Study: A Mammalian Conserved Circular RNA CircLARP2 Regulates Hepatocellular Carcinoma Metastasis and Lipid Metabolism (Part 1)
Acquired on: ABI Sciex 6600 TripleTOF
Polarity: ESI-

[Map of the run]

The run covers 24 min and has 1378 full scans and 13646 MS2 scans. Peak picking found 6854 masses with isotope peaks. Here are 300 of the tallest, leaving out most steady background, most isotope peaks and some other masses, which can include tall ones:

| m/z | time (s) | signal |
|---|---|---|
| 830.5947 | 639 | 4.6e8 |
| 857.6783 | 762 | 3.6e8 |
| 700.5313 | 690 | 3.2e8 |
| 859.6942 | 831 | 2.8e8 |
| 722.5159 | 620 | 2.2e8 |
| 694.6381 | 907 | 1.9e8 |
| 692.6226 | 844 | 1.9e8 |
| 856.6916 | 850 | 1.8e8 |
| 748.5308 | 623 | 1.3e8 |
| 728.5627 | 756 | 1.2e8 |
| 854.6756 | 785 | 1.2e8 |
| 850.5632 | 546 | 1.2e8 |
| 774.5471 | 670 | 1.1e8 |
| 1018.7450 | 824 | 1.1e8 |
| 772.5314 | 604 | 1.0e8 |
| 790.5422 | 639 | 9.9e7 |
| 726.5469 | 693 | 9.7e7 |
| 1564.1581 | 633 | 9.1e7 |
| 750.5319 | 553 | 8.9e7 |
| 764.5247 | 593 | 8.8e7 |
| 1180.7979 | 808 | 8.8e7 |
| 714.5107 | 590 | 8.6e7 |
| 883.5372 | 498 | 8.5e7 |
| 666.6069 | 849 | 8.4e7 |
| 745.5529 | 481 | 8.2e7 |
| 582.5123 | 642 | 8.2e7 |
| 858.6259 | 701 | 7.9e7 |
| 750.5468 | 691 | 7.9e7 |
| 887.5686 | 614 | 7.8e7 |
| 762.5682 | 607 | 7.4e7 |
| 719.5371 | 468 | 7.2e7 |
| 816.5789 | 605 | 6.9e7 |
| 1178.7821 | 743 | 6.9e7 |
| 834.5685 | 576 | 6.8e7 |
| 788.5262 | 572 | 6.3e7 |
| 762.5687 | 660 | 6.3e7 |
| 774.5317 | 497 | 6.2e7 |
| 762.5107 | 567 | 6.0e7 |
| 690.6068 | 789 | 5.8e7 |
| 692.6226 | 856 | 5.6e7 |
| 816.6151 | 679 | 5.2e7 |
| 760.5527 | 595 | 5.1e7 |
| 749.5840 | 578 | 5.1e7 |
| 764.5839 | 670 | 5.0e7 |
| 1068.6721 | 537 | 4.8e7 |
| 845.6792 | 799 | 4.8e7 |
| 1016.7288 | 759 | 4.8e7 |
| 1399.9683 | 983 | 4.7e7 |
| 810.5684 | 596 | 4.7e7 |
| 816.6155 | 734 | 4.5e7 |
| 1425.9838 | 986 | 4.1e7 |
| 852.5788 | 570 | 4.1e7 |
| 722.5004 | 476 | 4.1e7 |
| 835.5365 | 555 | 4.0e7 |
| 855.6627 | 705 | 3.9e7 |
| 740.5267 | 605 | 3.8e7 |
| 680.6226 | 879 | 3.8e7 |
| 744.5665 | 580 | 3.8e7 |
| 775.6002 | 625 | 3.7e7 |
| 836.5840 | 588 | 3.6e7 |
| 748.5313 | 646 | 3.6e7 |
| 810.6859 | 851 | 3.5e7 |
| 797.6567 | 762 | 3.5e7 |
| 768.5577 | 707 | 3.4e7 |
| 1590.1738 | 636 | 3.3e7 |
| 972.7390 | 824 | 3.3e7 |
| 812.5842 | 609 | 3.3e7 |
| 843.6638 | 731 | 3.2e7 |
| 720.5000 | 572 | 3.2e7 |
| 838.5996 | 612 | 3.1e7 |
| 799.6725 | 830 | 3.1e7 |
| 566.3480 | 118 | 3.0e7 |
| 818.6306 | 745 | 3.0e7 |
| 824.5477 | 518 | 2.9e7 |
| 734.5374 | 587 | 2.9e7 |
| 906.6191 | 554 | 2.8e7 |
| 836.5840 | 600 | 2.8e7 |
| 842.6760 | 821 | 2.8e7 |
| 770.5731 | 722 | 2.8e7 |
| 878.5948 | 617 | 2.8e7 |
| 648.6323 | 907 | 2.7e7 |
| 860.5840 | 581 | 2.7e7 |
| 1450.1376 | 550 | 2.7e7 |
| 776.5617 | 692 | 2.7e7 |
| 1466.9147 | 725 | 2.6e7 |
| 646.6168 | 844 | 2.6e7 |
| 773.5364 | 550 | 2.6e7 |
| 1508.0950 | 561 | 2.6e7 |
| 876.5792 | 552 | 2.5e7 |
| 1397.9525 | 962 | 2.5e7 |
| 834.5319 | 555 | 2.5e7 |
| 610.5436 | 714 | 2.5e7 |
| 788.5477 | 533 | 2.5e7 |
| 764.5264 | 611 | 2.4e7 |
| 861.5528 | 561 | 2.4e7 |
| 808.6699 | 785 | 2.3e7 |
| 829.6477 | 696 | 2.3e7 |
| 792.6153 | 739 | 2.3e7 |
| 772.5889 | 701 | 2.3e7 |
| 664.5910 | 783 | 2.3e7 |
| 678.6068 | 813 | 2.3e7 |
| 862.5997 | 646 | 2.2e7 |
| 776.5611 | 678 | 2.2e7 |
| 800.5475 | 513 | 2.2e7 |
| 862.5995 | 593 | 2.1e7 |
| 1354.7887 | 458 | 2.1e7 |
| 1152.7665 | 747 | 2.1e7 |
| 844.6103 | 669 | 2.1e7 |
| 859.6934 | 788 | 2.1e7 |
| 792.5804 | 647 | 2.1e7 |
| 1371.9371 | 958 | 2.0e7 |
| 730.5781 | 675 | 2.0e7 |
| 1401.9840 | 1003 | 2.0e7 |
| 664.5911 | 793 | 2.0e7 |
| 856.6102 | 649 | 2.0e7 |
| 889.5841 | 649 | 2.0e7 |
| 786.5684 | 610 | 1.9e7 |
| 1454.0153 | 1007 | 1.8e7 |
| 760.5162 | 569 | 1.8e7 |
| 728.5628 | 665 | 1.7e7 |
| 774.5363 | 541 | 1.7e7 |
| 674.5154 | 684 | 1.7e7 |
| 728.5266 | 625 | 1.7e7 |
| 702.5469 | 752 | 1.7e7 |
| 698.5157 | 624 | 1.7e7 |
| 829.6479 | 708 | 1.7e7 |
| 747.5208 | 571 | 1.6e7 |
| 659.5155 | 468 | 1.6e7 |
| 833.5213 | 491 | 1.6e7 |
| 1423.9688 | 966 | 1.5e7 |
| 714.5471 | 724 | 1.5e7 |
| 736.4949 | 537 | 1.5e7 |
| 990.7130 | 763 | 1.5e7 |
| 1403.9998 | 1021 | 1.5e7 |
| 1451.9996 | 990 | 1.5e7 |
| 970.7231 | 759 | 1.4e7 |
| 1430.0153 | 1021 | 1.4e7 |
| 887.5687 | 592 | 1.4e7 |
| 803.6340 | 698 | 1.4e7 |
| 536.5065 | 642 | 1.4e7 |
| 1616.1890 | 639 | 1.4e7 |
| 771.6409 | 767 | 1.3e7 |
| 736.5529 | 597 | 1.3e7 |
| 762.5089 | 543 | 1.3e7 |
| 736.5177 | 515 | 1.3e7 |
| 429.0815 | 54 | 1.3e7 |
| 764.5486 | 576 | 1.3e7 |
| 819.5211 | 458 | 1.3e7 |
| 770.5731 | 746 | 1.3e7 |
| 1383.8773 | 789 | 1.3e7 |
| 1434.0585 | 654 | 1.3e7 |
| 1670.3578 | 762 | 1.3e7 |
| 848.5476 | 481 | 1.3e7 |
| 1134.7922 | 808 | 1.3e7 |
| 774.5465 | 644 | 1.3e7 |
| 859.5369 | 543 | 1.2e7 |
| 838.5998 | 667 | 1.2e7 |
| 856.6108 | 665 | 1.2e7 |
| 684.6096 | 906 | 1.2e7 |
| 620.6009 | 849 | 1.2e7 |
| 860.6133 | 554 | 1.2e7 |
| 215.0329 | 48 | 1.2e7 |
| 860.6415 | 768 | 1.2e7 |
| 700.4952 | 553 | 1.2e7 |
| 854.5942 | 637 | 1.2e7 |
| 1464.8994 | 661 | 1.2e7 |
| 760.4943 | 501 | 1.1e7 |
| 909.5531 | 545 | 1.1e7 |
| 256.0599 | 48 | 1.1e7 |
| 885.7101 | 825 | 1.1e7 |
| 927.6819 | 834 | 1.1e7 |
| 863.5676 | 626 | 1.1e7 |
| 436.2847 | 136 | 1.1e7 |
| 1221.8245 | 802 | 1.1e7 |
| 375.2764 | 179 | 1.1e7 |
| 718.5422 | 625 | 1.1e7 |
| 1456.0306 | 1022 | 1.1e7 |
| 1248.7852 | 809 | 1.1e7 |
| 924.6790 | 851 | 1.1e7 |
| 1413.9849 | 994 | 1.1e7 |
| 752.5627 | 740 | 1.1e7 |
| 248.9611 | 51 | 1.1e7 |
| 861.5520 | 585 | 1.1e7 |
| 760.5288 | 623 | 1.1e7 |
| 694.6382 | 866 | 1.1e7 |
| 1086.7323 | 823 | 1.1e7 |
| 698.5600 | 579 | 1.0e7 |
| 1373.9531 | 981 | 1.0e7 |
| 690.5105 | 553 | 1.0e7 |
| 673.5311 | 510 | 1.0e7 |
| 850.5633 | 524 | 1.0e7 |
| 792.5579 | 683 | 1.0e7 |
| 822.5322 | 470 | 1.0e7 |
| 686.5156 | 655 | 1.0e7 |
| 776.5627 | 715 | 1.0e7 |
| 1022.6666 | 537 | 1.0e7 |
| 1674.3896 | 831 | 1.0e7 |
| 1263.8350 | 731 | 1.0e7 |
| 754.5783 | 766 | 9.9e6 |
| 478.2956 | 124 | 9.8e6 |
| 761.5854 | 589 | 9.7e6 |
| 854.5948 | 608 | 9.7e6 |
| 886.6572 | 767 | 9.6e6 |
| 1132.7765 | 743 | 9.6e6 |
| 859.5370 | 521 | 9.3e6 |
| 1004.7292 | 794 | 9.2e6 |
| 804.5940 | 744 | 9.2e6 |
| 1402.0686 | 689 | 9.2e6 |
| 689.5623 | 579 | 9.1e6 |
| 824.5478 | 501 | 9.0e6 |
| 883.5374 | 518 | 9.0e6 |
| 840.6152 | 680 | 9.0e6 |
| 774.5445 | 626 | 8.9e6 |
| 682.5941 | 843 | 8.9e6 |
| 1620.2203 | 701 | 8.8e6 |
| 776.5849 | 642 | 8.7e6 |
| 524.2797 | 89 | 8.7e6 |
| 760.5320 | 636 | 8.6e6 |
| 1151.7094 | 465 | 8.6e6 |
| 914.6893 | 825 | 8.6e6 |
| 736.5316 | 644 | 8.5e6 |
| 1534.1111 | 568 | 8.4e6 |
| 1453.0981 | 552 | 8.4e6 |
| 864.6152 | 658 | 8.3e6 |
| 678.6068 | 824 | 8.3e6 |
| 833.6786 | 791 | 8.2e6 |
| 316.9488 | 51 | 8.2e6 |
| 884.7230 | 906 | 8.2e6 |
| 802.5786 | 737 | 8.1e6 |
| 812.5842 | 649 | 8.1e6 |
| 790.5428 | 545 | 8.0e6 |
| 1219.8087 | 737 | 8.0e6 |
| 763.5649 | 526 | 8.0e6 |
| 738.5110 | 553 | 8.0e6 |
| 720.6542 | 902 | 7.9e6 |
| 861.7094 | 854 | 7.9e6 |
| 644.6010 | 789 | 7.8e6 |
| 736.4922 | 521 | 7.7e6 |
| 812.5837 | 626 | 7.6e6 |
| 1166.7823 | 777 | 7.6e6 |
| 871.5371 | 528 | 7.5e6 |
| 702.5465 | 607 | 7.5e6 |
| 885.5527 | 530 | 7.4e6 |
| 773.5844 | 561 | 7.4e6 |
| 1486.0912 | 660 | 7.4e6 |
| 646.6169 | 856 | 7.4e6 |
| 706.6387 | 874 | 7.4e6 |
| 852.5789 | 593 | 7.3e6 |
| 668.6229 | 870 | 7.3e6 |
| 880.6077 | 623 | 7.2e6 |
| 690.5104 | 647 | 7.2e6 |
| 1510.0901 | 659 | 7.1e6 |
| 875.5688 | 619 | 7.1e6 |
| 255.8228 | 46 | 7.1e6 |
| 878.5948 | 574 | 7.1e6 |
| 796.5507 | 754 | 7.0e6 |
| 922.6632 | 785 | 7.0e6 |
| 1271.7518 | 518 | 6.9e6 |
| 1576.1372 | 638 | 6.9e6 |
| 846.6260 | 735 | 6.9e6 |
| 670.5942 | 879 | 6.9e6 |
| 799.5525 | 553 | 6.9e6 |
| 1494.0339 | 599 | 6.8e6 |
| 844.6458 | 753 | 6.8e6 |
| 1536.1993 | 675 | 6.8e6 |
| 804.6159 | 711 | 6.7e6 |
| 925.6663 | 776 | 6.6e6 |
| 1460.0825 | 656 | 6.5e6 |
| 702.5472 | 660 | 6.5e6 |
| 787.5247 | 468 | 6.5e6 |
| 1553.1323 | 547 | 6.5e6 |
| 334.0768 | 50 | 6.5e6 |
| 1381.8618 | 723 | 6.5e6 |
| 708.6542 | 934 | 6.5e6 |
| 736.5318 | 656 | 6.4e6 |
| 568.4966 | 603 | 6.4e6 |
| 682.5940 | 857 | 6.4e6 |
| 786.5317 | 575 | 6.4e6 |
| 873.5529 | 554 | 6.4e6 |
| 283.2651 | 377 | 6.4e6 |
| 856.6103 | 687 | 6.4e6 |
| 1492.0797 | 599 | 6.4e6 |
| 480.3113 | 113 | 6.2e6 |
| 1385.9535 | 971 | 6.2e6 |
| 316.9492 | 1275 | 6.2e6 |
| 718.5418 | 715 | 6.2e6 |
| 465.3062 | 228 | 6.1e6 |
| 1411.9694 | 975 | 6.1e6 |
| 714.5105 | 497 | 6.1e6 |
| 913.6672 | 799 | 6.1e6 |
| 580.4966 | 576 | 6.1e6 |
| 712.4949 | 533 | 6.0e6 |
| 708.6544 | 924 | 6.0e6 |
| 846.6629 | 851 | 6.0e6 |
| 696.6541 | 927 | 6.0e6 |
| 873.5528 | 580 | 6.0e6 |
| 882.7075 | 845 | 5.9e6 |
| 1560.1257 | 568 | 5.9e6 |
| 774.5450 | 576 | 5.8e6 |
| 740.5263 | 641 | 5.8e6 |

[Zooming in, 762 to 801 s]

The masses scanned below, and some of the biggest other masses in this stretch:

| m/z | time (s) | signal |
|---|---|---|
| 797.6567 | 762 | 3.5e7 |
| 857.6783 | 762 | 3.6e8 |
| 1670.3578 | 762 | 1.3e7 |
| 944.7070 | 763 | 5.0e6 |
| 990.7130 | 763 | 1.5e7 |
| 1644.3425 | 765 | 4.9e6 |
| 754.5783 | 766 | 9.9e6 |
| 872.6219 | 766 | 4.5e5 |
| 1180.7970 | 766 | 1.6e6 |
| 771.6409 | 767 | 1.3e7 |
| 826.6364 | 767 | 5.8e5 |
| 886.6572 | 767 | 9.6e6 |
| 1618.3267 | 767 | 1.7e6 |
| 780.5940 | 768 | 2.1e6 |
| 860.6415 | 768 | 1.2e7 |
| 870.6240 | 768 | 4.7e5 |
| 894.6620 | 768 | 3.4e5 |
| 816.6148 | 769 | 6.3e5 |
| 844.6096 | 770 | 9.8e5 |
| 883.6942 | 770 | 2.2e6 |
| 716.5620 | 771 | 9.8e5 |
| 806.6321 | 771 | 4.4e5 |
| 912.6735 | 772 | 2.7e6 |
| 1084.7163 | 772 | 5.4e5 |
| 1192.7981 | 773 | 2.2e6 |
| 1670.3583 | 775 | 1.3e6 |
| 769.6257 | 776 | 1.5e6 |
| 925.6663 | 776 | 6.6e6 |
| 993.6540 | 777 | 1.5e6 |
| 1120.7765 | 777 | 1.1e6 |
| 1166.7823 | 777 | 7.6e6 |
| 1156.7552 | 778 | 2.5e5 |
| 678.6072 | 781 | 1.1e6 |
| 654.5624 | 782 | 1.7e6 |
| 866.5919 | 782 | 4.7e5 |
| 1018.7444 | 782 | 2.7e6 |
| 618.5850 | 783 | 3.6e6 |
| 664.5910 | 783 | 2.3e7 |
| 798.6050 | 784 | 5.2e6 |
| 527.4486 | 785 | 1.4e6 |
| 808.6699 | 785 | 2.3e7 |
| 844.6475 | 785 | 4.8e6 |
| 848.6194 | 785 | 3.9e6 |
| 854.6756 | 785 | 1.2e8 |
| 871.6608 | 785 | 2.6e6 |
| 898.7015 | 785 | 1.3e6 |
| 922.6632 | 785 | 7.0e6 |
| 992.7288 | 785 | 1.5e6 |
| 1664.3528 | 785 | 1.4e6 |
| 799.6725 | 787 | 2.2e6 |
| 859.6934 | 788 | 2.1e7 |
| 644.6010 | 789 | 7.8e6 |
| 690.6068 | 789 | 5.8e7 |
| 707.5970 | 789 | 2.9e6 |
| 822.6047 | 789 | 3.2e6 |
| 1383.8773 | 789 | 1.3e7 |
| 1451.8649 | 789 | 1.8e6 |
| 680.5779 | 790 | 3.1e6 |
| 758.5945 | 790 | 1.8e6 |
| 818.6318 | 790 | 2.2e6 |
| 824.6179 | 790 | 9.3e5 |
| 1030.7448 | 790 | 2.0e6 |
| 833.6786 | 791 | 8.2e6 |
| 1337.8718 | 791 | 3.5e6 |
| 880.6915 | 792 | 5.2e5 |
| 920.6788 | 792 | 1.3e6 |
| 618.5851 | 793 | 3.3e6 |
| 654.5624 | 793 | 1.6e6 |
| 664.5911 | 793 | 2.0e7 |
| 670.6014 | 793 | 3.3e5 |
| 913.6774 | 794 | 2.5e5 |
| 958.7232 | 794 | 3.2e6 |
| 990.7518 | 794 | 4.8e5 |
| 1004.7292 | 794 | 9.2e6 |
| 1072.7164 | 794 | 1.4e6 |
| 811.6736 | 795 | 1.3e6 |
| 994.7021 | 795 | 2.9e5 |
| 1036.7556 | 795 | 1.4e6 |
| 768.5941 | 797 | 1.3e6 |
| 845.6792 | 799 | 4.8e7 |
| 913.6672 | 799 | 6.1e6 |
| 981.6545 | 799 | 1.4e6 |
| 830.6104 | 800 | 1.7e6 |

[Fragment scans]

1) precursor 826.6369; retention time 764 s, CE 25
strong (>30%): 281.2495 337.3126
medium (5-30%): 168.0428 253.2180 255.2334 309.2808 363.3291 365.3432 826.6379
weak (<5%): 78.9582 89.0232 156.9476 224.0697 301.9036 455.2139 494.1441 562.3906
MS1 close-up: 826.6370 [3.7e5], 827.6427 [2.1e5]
Ion formula probably C47H89NO8P-. Confidence 0.85. Likely class: Glycerophospholipids.
Peak assignments: 168.0428 = C4H11NO4P-; 253.2180 = C16H29O2-; 255.2334 = C16H31O2-; 281.2495 = C18H33O2-; 309.2808 = C20H37O2-; 337.3126 = C22H41O2-; 365.3432 = C24H45O2-; 562.3906 = C29H57NO7P-; 826.6379 = C47H89NO8P- precursor

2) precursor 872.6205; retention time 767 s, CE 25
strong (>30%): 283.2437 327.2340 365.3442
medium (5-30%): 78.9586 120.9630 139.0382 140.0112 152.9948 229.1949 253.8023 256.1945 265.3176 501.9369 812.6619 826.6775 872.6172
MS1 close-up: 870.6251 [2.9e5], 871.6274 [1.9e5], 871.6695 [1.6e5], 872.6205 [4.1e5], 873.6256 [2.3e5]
The fragments point to phosphatidylethanolamine: PE 22:6_24:1, C51H88NO8P, [M-H]-.
Peak assignments: 78.9586 = O3P-; 283.2437 = C21H31-; 327.2340 = C22H31O2-; 365.3442 = C24H45O2-; 872.6172 = C51H87NO8P- precursor

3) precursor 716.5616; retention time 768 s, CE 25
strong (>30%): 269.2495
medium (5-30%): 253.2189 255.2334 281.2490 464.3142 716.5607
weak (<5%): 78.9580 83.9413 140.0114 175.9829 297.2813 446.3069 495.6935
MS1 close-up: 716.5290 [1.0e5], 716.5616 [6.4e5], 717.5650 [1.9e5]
C40H79NO7P-; most likely C40H80NO7P as [M-H]-. No structure assigned. Confidence 0.97.
Peak assignments: 253.2189 = C16H29O2-; 255.2334 = C16H31O2-; 269.2495 = C17H33O2-; 281.2490 = C18H33O2-; 716.5607 = C40H79NO7P- precursor

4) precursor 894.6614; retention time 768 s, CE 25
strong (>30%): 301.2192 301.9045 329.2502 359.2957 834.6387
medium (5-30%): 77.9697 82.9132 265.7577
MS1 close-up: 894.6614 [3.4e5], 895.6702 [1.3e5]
Ion formula probably C51H93NO9P-. A better scan would help confirm this. Confidence 0.86.
Peak assignments: 301.2192 = C20H29O2-; 329.2502 = C22H33O2-; 359.2957 = C24H39O2-; 834.6387 = C49H89NO7P- (loss of C2H4O2)

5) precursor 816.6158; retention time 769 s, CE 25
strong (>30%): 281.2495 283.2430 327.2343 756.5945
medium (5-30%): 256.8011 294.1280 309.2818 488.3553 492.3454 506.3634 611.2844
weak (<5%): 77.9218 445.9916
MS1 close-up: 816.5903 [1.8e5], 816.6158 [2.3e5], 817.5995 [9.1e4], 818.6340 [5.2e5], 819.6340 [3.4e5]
Ion formula probably C45H87NO9P-. This ion alone may not settle the call. Confidence 0.50.
Peak assignments: 281.2495 = C18H33O2-; 294.1280 = C15H21NO3P-; 309.2818 = C20H37O2-; 327.2343 = C22H31O2-; 506.3634 = C26H53NO6P-; 756.5945 = C43H83NO7P- (loss of C2H4O2)

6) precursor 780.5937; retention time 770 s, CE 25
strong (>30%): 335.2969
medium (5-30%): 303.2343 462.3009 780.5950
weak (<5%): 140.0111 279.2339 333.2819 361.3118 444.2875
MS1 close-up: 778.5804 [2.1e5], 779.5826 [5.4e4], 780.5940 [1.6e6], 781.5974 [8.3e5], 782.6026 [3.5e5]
C45H83NO7P-; most likely C45H84NO7P as [M-H]-. No structure assigned. Confidence 0.94.
Peak assignments: 303.2343 = C20H31O2-; 335.2969 = C22H39O2-; 462.3009 = C23H45NO6P-; 780.5950 = C45H83NO7P- precursor

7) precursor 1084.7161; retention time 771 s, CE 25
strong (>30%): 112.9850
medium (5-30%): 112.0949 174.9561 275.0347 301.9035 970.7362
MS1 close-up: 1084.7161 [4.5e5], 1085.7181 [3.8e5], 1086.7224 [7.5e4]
Likely the lipid Hex2Cer 42:2;O2 (C54H101NO13, [M+CF3COO]-). This ion alone may not settle the call. Confidence 0.81.
Peak assignments: 112.9850 = C2F3O2-

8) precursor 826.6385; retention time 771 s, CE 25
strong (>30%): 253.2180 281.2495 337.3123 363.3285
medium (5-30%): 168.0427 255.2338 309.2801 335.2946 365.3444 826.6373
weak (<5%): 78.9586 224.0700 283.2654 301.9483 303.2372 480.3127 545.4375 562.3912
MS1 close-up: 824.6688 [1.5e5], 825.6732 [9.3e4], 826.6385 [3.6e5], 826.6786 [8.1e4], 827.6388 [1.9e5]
Composition C47H89NO8P-; not identified further. Confidence 1.00.
Peak assignments: 168.0427 = C4H11NO4P-; 253.2180 = C16H29O2-; 255.2338 = C16H31O2-; 281.2495 = C18H33O2-; 309.2801 = C20H37O2-; 337.3123 = C22H41O2-; 363.3285 = C24H43O2-; 365.3444 = C24H45O2-; 562.3912 = C29H57NO7P-; 826.6373 = C47H89NO8P- precursor

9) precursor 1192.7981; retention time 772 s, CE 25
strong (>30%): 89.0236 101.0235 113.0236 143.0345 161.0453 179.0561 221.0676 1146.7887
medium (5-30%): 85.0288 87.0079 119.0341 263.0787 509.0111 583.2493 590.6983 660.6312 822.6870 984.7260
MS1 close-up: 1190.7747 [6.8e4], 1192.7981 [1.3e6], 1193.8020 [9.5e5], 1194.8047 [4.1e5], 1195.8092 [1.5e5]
Composition C62H114NO20-; not identified further. Confidence 0.92.
Peak assignments: 85.0288 = C4H5O2-; 143.0345 = C6H7O4-; 161.0453 = C6H9O5-; 179.0561 = C6H11O6-; 221.0676 = C8H13O7-; 263.0787 = C10H15O8-; 822.6870 = C49H92NO8-; 984.7260 = C51H102NO16-; 1146.7887 = C61H112NO18- (loss of CH2O2)

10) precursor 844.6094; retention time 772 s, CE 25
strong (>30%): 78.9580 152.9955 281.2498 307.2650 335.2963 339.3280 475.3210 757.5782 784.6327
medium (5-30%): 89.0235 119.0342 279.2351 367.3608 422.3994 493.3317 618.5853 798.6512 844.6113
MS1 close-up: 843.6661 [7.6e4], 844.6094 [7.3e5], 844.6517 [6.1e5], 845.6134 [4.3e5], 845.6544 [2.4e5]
Lipid: PS 18:1_22:0 (C46H88NO10P, [M-H]-). Chain lengths come from the fragments; sn-positions and double-bond positions are open.
Peak assignments: 152.9955 = C3H6O5P-; 281.2498 = C18H33O2-; 307.2650 = C20H35O2-; 335.2963 = C22H39O2-; 339.3280 = C22H43O2-; 475.3210 = C25H48O6P-; 493.3317 = C25H50O7P-; 618.5853 = C40H76NO3-; 757.5782 = C43H82O8P- (loss of C3H5NO2); 844.6113 = C46H87NO10P- precursor

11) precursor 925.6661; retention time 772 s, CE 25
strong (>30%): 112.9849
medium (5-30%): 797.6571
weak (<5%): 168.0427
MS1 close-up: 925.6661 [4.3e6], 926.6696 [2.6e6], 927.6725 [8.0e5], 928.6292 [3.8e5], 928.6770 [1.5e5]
Ion formula probably C49H95N2NaO10P-. This ion alone may not settle the call.

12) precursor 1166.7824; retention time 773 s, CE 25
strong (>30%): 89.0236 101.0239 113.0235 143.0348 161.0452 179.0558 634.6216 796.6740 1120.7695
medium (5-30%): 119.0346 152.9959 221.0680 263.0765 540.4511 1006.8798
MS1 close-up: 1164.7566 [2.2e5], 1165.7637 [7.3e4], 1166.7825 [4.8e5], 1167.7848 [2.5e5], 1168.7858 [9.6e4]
Ion formula probably C60H112NO20-. This ion alone may not settle the call.

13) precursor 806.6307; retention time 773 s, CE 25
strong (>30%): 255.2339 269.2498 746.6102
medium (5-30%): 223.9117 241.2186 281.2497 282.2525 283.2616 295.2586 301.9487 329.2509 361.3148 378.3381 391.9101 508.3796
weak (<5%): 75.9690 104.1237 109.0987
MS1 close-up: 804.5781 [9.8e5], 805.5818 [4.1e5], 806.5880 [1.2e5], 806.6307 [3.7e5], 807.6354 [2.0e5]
A weak lead: PC O-35:0, C43H88NO7P, [M+HCOO]-. A better scan would help confirm this. Confidence 0.55.
Peak assignments: 241.2186 = C15H29O2-; 255.2339 = C16H31O2-; 269.2498 = C17H33O2-; 281.2497 = C18H33O2-; 378.3381 = C24H44NO2-; 508.3796 = C26H55NO6P-; 746.6102 = C42H85NO7P- (loss of C2H4O2)

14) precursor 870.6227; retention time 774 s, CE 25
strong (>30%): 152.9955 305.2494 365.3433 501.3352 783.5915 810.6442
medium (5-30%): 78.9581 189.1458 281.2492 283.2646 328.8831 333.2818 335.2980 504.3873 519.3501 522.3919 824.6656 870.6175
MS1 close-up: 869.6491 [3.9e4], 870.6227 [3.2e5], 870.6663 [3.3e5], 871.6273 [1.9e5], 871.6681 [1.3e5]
C48H89NO10P-; most likely C48H90NO10P as [M-H]-. No structure assigned. Confidence 0.98.
Peak assignments: 152.9955 = C3H6O5P-; 281.2492 = C18H33O2-; 283.2646 = C18H35O2-; 305.2494 = C20H33O2-; 333.2818 = C22H37O2-; 365.3433 = C24H45O2-; 501.3352 = C27H50O6P-; 783.5915 = C45H84O8P- (loss of C3H5NO2); 870.6175 = C48H89NO10P- precursor

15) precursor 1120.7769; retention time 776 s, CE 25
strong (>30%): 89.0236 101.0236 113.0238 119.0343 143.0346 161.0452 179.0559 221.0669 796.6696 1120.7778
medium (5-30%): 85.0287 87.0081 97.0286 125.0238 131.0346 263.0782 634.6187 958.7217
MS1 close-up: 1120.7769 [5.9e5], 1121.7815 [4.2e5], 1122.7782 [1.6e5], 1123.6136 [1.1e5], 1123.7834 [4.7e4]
Appears at about the same time as scan 12, and the two masses fit one molecule, C59H111NO18, as [M+HCOO]- there and [M-H]- here. Tentatively CCCCCCCCCCCCCCC=CC(O)C(COC1OC(COC2OC(CO)C(OC3OC(CO)C(O)C(O)C3O)C(O)C2O)C(O)C(O)C1O)NC(=O)CCCCCCCCCCCCCCCCCCCCC or a related isomer (C59H111NO18, [M-H]-). Confidence 0.53.
Candidates for C59H111NO18 [M-H]-, with the chance of each: CCCCCCCCCCCCCCC=CC(O)C(COC1OC(COC2OC(CO)C(OC3OC(CO)C(O)C(O)C3O)C(O)C2O)C(O)C(O)C1O)NC(=O)CCCCCCCCCCCCCCCCCCCCC 0.10; CCCCCCCCCCCCCC=CC(O)C(COC1OC(CO)C(OC2OC(CO)C(OC3OC(CO)C(O)C(O)C3O)C(O)C2O)C(O)C1O)NC(=O)CCCCCCCCCCCCCCCCCCCCCC 0.08; CCCCCCCCCCCCCCCCCCCCCC(=O)NC(COC1OC(COC2OC(COC3OC(CO)C(O)C(O)C3O)C(O)C(O)C2O)C(O)C(O)C1O)C(O)C=CCCCCCCCCCCCC(C)C 0.07; CCCCCCCCCCCCCC=CC(O)C(COC1OC(COC2OC(COC3OC(CO)C(O)C(O)C3O)C(O)C(O)C2O)C(O)C(O)C1O)NC(=O)CCCCCCCCCCCCCCCCCCCCCC (in silico) 0.04; not listed 0.71
Peak assignments: 87.0081 = C3H3O3-; 125.0238 = C6H5O3-; 131.0346 = C5H7O4-; 143.0346 = C6H7O4-; 161.0452 = C6H9O5-; 179.0559 = C6H11O6-; 221.0669 = C8H13O7-; 263.0782 = C10H15O8-; 796.6696 = C47H90NO8-; 958.7217 = C53H100NO13- (loss of C6H10O5); 1120.7778 = C59H110NO18- precursor

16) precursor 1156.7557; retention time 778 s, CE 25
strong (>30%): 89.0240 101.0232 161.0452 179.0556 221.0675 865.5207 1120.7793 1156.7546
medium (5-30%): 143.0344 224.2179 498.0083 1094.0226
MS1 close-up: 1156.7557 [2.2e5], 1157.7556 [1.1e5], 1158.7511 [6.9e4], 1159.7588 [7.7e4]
Appears at about the same time as scan 15, and together they fit one molecule, C59H111NO18, as [M-H]- there and [M+Cl]- here. Tentatively CCCCCCCCCCCCCCC=CC(O)C(COC1OC(COC2OC(CO)C(OC3OC(CO)C(O)C(O)C3O)C(O)C2O)C(O)C(O)C1O)NC(=O)CCCCCCCCCCCCCCCCCCCCC or a related isomer (C59H111NO18, [M+Cl]-). Confidence 0.51. Likely class: Sphingolipids. This ion alone may not settle the call.
Peak assignments: 89.0240 = C3H5O3-; 161.0452 = C6H9O5-; 221.0675 = C8H13O7-; 865.5207 = C43H77O17-; 1120.7793 = C59H110NO18- (loss of HCl); 1156.7546 = C59H111ClNO18- precursor

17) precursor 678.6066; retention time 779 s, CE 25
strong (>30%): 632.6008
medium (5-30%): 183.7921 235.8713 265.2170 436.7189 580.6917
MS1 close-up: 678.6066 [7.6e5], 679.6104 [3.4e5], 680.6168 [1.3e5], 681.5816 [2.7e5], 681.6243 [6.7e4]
Composition C42H80NO5-; not identified further. Confidence 0.97.
Peak assignments: 632.6008 = C41H78NO3- (loss of CH2O2)

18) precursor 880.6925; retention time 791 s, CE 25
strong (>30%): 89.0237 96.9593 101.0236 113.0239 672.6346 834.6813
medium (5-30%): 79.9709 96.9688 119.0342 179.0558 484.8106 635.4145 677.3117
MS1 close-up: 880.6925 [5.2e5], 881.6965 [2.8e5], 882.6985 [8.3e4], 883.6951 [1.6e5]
Ion formula probably C51H94NO10-.

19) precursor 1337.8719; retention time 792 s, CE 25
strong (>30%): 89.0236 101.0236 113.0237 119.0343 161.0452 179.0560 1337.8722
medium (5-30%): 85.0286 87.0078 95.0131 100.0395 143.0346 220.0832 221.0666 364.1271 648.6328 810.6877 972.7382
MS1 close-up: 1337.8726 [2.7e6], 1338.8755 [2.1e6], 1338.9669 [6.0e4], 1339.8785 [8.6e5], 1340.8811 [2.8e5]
Composition C68H125N2O23-; not identified further.

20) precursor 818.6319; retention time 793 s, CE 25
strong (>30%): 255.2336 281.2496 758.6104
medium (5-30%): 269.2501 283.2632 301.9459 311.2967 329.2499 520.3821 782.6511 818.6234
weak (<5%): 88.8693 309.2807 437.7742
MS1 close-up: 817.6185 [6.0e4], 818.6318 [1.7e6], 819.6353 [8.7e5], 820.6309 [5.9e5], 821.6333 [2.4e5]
A weak lead: PC O-36:1, C44H88NO7P, [M+HCOO]-. Confidence 0.55.
Peak assignments: 255.2336 = C16H31O2-; 269.2501 = C17H33O2-; 281.2496 = C18H33O2-; 309.2807 = C20H37O2-; 311.2967 = C20H39O2-; 329.2499 = C22H33O2-; 758.6104 = C43H85NO7P- (loss of C2H4O2); 818.6234 = C45H89NO9P- precursor

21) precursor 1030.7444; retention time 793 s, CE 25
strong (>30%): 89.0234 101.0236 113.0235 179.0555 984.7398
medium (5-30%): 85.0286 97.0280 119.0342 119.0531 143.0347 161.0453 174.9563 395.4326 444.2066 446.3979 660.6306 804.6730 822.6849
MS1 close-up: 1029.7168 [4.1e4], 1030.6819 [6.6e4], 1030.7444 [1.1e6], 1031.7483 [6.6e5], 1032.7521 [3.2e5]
Composition C56H104NO15-; not identified further.

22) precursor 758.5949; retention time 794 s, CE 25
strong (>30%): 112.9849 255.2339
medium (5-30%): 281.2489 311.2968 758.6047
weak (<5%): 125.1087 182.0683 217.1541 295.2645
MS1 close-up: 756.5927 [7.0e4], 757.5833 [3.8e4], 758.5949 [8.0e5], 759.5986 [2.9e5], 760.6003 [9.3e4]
Composition C44H81NNaO7-; not identified further. This ion alone may not settle the call.

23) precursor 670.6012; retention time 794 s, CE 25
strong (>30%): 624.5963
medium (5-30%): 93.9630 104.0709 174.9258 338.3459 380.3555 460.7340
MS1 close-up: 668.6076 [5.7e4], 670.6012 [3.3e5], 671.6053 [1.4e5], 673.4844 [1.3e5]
Neutral losses: CH2O2 to 624.5963. Formula candidates: C40H80NO6- 0.91. If C40H80NO6-: assigned product ions: 624.5963 C39H78NO4-, 380.3555 C24H46NO2-. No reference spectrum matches.

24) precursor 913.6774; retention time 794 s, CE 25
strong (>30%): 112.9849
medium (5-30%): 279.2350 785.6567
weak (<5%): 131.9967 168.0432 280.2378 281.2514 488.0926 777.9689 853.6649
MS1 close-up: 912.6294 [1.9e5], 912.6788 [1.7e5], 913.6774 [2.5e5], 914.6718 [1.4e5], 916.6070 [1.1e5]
Ion formula probably C51H95NO10P-. What was isolated is the M+1 isotope of that ion.

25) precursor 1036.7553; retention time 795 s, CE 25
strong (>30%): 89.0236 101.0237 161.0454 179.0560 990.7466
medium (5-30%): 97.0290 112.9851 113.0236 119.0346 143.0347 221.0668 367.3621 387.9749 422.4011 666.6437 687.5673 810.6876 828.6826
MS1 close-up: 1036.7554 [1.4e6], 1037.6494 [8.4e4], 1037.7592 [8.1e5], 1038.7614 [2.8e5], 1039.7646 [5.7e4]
Ion formula probably C55H106NO16-. Confidence 0.71.
Peak assignments: 97.0290 = C5H5O2-; 119.0346 = C4H7O4-; 143.0347 = C6H7O4-; 161.0454 = C6H9O5-; 179.0560 = C6H11O6-; 221.0668 = C8H13O7-; 422.4011 = C27H52NO2-; 666.6437 = C42H84NO4-; 810.6876 = C48H92NO8-; 990.7466 = C54H104NO14- (loss of CH2O2)

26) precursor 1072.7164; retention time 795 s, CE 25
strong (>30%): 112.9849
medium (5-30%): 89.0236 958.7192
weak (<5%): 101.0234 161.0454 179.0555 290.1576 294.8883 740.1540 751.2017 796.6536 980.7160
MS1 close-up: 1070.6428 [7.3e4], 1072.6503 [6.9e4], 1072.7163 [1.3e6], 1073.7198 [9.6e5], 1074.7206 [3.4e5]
Ion formula probably C55H103NNaO17-. This ion alone may not settle the call.

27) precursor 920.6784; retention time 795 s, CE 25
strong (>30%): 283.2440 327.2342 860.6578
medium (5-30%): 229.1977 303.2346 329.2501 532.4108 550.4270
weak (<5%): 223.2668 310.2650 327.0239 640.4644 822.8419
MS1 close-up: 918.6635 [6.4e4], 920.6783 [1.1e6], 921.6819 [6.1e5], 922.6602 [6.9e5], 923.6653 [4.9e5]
Likely the lipid PC O-44:6 (C52H94NO7P, [M+HCOO]-). Confidence 0.81.
Peak assignments: 229.1977 = C17H25-; 283.2440 = C21H31-; 303.2346 = C20H31O2-; 327.2342 = C22H31O2-; 329.2501 = C22H33O2-; 860.6578 = C51H91NO7P- (loss of C2H4O2)

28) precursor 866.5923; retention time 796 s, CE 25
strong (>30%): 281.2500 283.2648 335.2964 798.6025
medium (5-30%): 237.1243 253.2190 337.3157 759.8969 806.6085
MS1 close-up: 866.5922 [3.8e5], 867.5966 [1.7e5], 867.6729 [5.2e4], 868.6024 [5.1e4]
A weak lead: PE 40:2, C45H86NO8P, [M-H+HCOONa]-. This ion alone may not settle the call. Confidence 0.55.
Peak assignments: 253.2190 = C16H29O2-; 281.2500 = C18H33O2-; 283.2648 = C18H35O2-; 335.2964 = C22H39O2-

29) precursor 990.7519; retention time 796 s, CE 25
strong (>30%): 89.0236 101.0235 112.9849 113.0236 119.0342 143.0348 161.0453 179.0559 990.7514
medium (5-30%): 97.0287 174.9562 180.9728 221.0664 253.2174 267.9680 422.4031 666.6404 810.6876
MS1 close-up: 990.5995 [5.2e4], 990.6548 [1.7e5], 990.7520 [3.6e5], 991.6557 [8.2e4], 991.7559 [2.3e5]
Ion formula probably C54H104NO14-. This ion alone may not settle the call.

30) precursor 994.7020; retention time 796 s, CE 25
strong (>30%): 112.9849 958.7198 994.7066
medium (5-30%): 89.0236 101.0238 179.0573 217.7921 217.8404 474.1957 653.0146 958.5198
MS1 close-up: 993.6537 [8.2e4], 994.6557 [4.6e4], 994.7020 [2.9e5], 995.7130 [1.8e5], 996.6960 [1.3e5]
Ion formula probably C53H101ClNO13-. This ion alone may not settle the call.

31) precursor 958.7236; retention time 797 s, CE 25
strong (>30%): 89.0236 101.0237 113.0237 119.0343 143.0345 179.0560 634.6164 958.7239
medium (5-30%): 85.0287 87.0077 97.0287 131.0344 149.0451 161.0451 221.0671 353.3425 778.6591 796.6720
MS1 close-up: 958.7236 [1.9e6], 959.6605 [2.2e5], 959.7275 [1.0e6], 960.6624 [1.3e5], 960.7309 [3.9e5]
Appears at about the same time as scan 30, and together they fit one molecule, C53H101NO13, as [M+Cl]- there and [M-H]- here. The ion is then C53H100NO13-.

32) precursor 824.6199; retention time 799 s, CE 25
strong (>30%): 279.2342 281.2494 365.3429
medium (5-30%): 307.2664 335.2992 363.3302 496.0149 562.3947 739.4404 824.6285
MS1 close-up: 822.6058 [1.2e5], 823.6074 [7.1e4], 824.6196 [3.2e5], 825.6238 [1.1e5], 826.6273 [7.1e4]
C47H87NO8P-; most likely C47H88NO8P as [M-H]-. No structure assigned. Confidence 0.85.
Peak assignments: 279.2342 = C18H31O2-; 281.2494 = C18H33O2-; 365.3429 = C24H45O2-; 824.6285 = C47H87NO8P- precursor

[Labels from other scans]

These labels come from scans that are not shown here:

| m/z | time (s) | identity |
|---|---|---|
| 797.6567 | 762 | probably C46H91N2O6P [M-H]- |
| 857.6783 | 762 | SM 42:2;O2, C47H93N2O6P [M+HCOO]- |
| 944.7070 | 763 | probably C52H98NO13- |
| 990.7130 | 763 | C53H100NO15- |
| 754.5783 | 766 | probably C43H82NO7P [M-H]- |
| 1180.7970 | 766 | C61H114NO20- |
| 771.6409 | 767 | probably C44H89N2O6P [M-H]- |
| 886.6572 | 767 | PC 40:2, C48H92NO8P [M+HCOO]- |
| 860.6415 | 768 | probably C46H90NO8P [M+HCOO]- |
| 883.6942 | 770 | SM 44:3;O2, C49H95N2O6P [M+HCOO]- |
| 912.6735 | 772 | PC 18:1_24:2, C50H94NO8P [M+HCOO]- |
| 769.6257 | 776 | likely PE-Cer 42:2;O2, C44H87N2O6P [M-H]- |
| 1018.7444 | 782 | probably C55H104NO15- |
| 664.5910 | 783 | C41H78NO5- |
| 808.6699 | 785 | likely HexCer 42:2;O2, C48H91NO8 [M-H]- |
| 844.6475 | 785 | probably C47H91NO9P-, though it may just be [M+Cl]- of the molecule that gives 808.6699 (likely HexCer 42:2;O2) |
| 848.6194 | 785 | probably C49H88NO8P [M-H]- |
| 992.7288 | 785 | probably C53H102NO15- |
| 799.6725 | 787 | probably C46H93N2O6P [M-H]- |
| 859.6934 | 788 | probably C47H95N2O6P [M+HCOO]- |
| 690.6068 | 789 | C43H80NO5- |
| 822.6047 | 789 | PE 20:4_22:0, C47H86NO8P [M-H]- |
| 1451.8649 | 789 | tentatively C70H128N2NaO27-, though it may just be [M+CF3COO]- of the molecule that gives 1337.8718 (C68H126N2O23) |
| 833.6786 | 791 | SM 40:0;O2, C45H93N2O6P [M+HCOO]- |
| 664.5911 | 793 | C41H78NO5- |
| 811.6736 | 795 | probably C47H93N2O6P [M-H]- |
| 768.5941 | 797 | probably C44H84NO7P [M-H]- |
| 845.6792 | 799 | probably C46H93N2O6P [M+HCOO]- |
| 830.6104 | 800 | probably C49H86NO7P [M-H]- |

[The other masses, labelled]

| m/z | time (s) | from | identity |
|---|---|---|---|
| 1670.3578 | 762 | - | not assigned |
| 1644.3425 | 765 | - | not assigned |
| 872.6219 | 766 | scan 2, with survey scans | probably an isotope peak of 870.6240, and not the ion that its scan alone suggests |
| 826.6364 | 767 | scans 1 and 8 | tentatively C47H89NO8P- |
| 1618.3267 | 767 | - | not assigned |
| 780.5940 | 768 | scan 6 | probably C45H84NO7P [M-H]- |
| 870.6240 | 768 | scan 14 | probably C48H90NO10P [M-H]- |
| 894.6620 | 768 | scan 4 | tentatively C51H93NO9P- |
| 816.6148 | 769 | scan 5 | tentatively C45H87NO9P- |
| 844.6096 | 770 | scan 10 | PS 18:1_22:0, C46H88NO10P [M-H]- |
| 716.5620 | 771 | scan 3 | probably C40H80NO7P [M-H]- |
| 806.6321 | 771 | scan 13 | tentatively PC O-35:0, C43H88NO7P [M+HCOO]- |
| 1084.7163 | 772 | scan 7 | likely Hex2Cer 42:2;O2, C54H101NO13 [M+CF3COO]- |
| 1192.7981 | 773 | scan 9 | C62H114NO20- |
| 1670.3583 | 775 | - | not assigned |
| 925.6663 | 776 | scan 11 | tentatively C49H95N2NaO10P- |
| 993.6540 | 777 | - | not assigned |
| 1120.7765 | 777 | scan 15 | tentatively CCCCCCCCCCCCCCC=CC(O)C(COC1OC(COC2OC(CO)C(OC3OC(CO)C(O)C(O)C3O)C(O)C2O)C(O)C(O)C1O)NC(=O)CCCCCCCCCCCCCCCCCCCCC or an isomer, C59H111NO18 [M-H]- |
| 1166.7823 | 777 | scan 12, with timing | probably [M+HCOO]- of the molecule that gives 1120.7765 (C59H111NO18) |
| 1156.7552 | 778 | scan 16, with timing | probably [M+Cl]- of the molecule that gives 1120.7765 (C59H111NO18) |
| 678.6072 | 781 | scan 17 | C42H80NO5- |
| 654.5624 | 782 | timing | probably [M+Cl]- of the molecule that gives 664.5910 (C40H77NO3) |
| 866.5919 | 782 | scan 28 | tentatively PE 40:2, C45H86NO8P [M-H+HCOONa]- |
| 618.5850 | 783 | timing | probably [M-H]- of the molecule that gives 664.5910 (C40H77NO3) |
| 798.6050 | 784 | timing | probably [M-H]- of the molecule that gives 866.5919 (tentatively PE 40:2) |
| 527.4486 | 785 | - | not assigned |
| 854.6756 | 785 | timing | probably [M+HCOO]- of the molecule that gives 808.6699 (likely HexCer 42:2;O2) |
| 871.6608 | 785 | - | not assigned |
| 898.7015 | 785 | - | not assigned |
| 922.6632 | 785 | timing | probably [M+CF3COO]- of the molecule that gives 808.6699 (likely HexCer 42:2;O2) |
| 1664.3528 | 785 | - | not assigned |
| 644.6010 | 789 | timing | probably [M-H]- of the molecule that gives 690.6068 (C42H79NO3) |
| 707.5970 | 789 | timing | probably [M+NO3]- of the molecule that gives 690.6068 (C42H79NO3) |
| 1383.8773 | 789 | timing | probably [M+HCOO]- of the molecule that gives 1337.8718 (C68H126N2O23) |
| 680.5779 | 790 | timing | probably [M+Cl]- of the molecule that gives 690.6068 (C42H79NO3) |
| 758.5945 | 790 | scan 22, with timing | probably [M+HCOO+HCOONa]- of the molecule that gives 690.6068 (C42H79NO3) |
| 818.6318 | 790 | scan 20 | tentatively PC O-36:1, C44H88NO7P [M+HCOO]- |
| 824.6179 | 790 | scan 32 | probably C47H88NO8P [M-H]- |
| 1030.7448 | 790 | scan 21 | probably C56H104NO15- |
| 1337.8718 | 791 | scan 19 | probably C68H125N2O23-, which with 1383.8773 fits [M-H]- of C68H126N2O23 |
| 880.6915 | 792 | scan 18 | tentatively C51H94NO10- |
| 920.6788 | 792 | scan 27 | likely PC O-44:6, C52H94NO7P [M+HCOO]- |
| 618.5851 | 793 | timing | probably [M-H]- of the molecule that gives 664.5911 (C40H77NO3) |
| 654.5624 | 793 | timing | probably [M+Cl]- of the molecule that gives 664.5911 (C40H77NO3) |
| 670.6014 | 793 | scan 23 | not assigned |
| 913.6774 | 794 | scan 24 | perhaps an isotope peak of C51H95NO10P- |
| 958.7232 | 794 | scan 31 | probably C53H100NO13-, which with 1004.7292 and 994.7021 fits [M-H]- of C53H101NO13 |
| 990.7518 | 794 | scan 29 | tentatively C54H104NO14- |
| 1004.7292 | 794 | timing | probably [M+HCOO]- of the molecule that gives 958.7232 (C53H101NO13) |
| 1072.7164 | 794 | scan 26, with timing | tentatively C55H103NNaO17-, though it may just be [M+CF3COO]- of the molecule that gives 958.7232 (C53H101NO13) |
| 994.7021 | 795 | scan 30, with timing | probably [M+Cl]- of the molecule that gives 958.7232 (C53H101NO13) |
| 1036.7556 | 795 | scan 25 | tentatively C55H106NO16- |
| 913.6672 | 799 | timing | probably [M+HCOO+HCOONa]- of the molecule that gives 845.6792 (C46H93N2O6P) |
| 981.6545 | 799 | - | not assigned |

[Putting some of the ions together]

- At 777 s, 3 masses probably come from one molecule, tentatively CCCCCCCCCCCCCCC=CC(O)C(COC1OC(COC2OC(CO)C(OC3OC(CO)C(O)C(O)C3O)C(O)C2O)C(O)C(O)C1O)NC(=O)CCCCCCCCCCCCCCCCCCCCC or an isomer (C59H111NO18): 1120.7765 [M-H]-, 1166.7823 [M+HCOO]- and 1156.7552 [M+Cl]-.
- At 782 s, 2 masses probably come from one molecule, tentatively PE 40:2 (C45H86NO8P): 866.5919 [M-H+HCOONa]- and 798.6050 [M-H]-.
- At 783 s, 3 masses probably come from one molecule, C40H77NO3: 664.5910 [M+HCOO]-, 618.5850 [M-H]- and 654.5624 [M+Cl]-.
- At 785 s, 3 masses probably come from one molecule, likely HexCer 42:2;O2 (C48H91NO8): 808.6699 [M-H]-, 854.6756 [M+HCOO]- and 922.6632 [M+CF3COO]-.
- At 789 s, 5 masses probably come from one molecule, C42H79NO3: 690.6068 [M+HCOO]-, 644.6010 [M-H]-, 680.5779 [M+Cl]-, 707.5970 [M+NO3]- and 758.5945 [M+HCOO+HCOONa]-.
- At 791 s, 2 masses probably come from one molecule, C68H126N2O23: 1337.8718 [M-H]- and 1383.8773 [M+HCOO]-.
- At 793 s, 3 masses probably come from one molecule, C40H77NO3: 664.5911 [M+HCOO]-, 618.5851 [M-H]- and 654.5624 [M+Cl]-.
- At 794 s, 3 masses probably come from one molecule, C53H101NO13: 958.7232 [M-H]-, 1004.7292 [M+HCOO]- and 994.7021 [M+Cl]-.
- At 799 s, 2 masses probably come from one molecule, C46H93N2O6P: 845.6792 [M+HCOO]- and 913.6672 [M+HCOO+HCOONa]-.